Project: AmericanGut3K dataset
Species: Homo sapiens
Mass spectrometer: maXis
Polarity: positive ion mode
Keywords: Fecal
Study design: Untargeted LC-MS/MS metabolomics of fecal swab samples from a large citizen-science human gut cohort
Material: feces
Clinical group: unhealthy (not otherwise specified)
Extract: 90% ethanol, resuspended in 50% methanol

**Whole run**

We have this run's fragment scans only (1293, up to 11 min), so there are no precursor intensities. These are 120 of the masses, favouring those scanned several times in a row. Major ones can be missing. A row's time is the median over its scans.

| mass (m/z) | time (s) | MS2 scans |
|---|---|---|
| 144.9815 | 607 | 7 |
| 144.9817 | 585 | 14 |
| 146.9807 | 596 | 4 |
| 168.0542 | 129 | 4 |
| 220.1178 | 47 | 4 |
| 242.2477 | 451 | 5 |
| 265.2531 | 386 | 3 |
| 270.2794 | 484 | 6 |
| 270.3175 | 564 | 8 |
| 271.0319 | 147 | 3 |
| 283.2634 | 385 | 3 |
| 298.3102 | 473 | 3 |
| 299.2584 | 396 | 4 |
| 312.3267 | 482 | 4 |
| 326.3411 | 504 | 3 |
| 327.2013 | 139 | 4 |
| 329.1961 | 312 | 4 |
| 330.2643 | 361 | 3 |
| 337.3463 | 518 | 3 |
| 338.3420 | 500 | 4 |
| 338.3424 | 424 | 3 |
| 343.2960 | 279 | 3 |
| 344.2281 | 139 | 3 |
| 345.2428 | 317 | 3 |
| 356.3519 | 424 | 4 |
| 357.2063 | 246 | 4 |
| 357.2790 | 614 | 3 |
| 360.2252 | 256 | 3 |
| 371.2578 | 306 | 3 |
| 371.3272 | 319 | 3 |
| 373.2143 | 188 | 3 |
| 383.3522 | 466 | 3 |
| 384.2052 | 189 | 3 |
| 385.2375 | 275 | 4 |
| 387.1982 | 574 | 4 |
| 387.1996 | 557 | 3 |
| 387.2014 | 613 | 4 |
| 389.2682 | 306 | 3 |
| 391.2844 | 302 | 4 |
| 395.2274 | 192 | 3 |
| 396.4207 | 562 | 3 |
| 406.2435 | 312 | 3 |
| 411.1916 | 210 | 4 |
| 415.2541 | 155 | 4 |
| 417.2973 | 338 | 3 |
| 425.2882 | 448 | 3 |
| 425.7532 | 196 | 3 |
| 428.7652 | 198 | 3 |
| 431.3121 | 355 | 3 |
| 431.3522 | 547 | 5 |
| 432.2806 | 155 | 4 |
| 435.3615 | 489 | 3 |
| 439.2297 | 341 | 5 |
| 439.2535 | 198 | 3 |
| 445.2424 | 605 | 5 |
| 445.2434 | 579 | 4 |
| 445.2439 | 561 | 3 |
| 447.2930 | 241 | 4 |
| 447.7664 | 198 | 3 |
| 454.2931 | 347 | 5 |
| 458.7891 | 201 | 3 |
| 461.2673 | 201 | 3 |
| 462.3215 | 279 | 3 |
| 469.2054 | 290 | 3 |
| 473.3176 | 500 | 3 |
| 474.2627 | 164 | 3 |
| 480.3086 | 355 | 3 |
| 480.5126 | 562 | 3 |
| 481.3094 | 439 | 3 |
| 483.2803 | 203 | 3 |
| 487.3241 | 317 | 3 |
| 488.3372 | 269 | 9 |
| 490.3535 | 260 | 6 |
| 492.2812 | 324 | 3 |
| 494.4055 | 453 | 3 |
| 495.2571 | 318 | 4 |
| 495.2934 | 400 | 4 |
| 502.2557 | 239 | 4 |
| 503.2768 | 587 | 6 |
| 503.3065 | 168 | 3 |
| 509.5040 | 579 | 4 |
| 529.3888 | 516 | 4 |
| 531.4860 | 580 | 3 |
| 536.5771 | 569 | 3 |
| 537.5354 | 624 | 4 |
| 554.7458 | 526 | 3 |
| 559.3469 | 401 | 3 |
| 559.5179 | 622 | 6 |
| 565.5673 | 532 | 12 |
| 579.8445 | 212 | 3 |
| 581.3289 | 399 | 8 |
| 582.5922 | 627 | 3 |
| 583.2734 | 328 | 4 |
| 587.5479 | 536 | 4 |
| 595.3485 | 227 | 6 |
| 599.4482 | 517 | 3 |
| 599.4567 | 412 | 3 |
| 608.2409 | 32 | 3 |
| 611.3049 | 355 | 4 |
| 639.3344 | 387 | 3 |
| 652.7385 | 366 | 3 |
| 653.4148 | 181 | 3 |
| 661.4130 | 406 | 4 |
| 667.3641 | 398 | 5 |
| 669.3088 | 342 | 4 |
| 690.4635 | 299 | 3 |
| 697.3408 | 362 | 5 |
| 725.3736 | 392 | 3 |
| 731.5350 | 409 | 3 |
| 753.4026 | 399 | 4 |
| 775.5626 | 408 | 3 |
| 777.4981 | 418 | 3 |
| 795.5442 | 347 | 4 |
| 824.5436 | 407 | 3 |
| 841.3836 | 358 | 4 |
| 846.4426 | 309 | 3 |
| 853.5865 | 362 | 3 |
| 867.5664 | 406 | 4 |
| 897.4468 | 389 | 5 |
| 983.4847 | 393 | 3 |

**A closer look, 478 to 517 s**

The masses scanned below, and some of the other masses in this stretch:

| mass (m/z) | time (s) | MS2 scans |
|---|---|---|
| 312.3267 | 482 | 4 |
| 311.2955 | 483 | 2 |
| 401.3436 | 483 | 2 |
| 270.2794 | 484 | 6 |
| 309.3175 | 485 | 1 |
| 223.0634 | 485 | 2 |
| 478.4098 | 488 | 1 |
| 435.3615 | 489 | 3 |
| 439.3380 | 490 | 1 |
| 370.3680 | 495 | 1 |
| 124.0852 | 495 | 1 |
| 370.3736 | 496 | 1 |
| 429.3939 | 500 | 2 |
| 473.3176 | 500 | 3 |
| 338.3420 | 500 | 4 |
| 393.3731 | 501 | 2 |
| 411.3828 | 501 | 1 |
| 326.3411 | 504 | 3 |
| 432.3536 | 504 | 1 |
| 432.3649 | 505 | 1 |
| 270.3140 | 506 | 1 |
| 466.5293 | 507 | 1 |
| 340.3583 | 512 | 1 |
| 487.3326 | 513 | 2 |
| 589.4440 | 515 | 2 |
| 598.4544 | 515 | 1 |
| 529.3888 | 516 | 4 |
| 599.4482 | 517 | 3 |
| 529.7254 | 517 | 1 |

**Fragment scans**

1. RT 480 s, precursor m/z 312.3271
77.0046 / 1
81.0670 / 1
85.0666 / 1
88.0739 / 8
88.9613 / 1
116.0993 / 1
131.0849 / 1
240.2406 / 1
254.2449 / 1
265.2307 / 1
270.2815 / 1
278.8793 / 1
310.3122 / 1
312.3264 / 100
Ion formula C20H42NO+; adduct and structure open. This scan alone may not settle the call.

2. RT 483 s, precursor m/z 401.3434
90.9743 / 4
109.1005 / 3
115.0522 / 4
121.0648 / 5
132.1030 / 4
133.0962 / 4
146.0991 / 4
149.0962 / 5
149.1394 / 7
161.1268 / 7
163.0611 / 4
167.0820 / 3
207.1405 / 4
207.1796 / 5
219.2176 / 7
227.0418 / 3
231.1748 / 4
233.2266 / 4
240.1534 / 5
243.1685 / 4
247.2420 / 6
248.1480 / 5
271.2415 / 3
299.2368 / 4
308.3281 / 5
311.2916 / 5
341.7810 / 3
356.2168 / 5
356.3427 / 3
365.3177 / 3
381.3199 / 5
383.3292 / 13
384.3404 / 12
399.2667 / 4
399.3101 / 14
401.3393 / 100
Best ion formula, uncertain: C27H45O2+. This scan alone may not settle the call.

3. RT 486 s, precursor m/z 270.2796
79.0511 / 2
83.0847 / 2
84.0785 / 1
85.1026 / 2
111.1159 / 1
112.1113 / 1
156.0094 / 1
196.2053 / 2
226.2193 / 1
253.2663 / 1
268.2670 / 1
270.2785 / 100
Peaks explained: 196.2053 C13H26N+, 111.1159 C8H15+, 83.0847 C6H11+. Ion C17H36NO+, likely [M+H]+ of C17H35NO; structure open.

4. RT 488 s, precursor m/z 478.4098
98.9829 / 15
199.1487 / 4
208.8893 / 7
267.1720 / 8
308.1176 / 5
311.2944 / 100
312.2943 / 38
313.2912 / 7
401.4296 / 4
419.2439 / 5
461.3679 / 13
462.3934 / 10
Ion formula C26H56NO6+; adduct and structure open. Some main peaks are unassigned, so the spectrum may be mixed.

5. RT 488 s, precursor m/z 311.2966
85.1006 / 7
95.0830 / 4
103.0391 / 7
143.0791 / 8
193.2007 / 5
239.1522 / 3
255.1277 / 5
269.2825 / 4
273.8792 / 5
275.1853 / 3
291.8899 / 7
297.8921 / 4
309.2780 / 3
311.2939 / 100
Best ion formula, uncertain: C20H39O2+. This scan alone may not settle the call.

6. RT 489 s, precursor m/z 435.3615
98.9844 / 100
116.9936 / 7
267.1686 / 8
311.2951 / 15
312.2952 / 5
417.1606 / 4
Tentatively Tris(2-ethylhexyl)phosphate, CCCCC(CC)COP(=O)(OCC(CC)CCCC)OCC(CC)CCCC or a related isomer (C24H51O4P, [M+H]+). This scan alone may not settle the call.
Structure candidates for C24H51O4P [M+H]+, most likely first:
Tris(2-ethylhexyl)phosphate, CCCCC(CC)COP(=O)(OCC(CC)CCCC)OCC(CC)CCCC (0.35)
didodecyl hydrogen phosphate, CCCCCCCCCCCCOP(=O)(O)OCCCCCCCCCCCC (0.04)
trioctyl phosphate, CCCCCCCCOP(=O)(OCCCCCCCC)OCCCCCCCC (0.04)
something else (0.57)

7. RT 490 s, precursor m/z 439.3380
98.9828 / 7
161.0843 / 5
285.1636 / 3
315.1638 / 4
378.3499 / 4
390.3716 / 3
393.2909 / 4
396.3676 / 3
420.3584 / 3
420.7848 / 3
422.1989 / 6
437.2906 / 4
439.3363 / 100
Best ion formula, uncertain: C24H48NaO5+. Another ion of the same compound would help confirm this.

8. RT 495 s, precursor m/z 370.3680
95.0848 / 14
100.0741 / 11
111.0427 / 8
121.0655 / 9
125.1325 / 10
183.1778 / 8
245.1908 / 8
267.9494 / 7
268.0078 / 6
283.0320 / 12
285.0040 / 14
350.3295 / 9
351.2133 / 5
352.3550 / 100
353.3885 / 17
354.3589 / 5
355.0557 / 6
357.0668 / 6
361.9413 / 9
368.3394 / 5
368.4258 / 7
Peaks explained: 352.3550 C23H46NO+, 125.1325 C9H17+, 95.0848 C7H11+. Best ion formula, uncertain: C23H48NO2+.

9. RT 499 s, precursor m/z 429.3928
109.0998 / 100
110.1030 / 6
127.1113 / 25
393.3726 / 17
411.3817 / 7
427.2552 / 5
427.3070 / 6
Losses from the precursor: 2 H2O to 393.3726. Best ion formula, uncertain: C26H53O4+. This scan alone may not settle the call.

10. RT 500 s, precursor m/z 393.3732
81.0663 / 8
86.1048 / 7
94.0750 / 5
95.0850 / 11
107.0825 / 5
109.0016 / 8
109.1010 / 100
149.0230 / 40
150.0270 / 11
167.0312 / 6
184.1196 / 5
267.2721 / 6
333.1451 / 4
Best ion formula, uncertain: C26H49O2+. This scan alone may not settle the call.

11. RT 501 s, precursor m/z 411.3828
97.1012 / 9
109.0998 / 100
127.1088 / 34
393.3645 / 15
Ion formula C26H51O3+; adduct and structure open. This scan alone may not settle the call.

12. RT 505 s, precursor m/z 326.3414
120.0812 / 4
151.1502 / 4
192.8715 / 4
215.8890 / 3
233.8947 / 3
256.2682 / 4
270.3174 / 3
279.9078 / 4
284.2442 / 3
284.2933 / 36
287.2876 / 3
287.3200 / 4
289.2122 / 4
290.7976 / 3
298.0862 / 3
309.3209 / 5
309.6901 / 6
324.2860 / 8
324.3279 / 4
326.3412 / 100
Losses from the precursor: C3H6 to 284.2933. Best ion formula, uncertain: C21H44NO+.

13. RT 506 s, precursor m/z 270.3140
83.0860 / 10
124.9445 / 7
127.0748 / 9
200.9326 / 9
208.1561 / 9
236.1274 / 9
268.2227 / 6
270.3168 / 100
Ion formula C18H40N+; adduct and structure open. This scan alone may not settle the call.

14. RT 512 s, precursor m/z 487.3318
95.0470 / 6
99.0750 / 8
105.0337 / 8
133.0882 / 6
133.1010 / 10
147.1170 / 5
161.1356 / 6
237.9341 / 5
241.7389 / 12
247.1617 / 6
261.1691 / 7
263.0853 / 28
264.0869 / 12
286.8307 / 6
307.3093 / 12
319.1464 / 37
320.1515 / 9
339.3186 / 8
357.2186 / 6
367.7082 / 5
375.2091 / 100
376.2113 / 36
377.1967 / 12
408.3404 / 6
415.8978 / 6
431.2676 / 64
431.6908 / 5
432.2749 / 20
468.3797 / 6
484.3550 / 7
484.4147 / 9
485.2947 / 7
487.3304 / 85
Losses from the precursor: C4H8 to 431.2676. Ion formula C30H48O3P+; adduct and structure open. This scan alone may not settle the call.
Structure candidates for C30H47O3P [M+H]+, most likely first:
bis(2,4-ditert-butylphenyl) ethyl phosphite, CCOP(Oc1ccc(C(C)(C)C)cc1C(C)(C)C)Oc1ccc(C(C)(C)C)cc1C(C)(C)C (0.11)
something else (0.89)

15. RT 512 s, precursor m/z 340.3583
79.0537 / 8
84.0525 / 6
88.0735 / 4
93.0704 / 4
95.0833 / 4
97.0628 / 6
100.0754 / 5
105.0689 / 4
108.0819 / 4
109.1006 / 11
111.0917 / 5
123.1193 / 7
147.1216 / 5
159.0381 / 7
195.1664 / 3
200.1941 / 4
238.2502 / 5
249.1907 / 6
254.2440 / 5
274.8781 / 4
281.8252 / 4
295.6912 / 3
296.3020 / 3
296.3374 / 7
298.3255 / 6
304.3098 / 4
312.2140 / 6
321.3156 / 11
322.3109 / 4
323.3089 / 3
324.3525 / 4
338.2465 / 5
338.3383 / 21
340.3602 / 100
Low-mass fragments fit 111.0917 C6H11N2+, 109.1006 C8H13+, 105.0689 C8H9+, 93.0704 C7H9+, 79.0537 C6H7+.

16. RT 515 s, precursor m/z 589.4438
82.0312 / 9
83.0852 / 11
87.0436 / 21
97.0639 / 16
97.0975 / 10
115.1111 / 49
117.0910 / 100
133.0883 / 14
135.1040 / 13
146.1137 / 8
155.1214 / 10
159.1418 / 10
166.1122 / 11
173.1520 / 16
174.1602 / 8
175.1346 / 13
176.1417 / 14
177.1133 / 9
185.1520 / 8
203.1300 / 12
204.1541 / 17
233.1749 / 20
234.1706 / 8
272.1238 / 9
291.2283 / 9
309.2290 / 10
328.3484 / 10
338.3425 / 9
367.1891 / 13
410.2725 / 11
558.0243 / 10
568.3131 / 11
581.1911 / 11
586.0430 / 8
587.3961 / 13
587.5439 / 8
Best ion formula, uncertain: C36H61O6+. This scan alone may not settle the call.

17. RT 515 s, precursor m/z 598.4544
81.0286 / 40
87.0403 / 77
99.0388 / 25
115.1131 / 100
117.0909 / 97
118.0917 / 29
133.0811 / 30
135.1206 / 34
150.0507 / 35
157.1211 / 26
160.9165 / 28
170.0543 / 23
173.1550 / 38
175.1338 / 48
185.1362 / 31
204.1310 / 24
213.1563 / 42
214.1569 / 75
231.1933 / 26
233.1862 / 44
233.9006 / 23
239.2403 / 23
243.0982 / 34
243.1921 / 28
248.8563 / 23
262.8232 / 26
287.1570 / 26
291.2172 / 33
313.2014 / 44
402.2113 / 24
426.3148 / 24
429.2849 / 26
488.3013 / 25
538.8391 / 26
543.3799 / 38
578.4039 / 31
Best ion formula, uncertain: C30H64NO10+. This scan alone may not settle the call. Some main peaks are unassigned, so the spectrum may be mixed.

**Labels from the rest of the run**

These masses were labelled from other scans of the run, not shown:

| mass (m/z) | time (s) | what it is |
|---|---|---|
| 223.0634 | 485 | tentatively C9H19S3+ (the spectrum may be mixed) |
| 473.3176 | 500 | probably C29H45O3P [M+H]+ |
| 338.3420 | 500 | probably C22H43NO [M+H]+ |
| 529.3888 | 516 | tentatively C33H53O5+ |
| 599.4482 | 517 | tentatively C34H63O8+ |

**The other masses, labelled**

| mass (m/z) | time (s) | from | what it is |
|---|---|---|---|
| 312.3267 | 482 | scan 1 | probably C20H42NO+ |
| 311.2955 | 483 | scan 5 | tentatively C20H39O2+ |
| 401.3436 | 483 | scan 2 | tentatively C27H45O2+ |
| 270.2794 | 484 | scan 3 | probably C17H35NO [M+H]+ |
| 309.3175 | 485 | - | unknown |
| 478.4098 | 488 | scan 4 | probably C26H56NO6+ (the spectrum may be mixed) |
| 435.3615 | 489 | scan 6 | tentatively Tris(2-ethylhexyl)phosphate or an isomer, C24H51O4P [M+H]+, usually a lab contaminant |
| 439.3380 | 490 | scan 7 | tentatively C24H48NaO5+ |
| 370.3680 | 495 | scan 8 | tentatively C23H48NO2+ |
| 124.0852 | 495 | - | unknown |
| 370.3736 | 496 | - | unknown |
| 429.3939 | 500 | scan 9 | tentatively C26H53O4+ |
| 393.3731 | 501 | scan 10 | tentatively C26H49O2+ |
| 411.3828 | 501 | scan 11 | probably C26H51O3+ |
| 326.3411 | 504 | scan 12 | tentatively C21H44NO+ |
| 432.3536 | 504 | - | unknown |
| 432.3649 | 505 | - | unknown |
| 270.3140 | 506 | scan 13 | probably C18H40N+ |
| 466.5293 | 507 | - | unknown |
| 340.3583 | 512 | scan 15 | unknown |
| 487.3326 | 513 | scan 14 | probably C30H48O3P+ |
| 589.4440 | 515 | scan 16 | tentatively C36H61O6+ |
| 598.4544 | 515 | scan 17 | tentatively C30H64NO10+ (the spectrum may be mixed) |
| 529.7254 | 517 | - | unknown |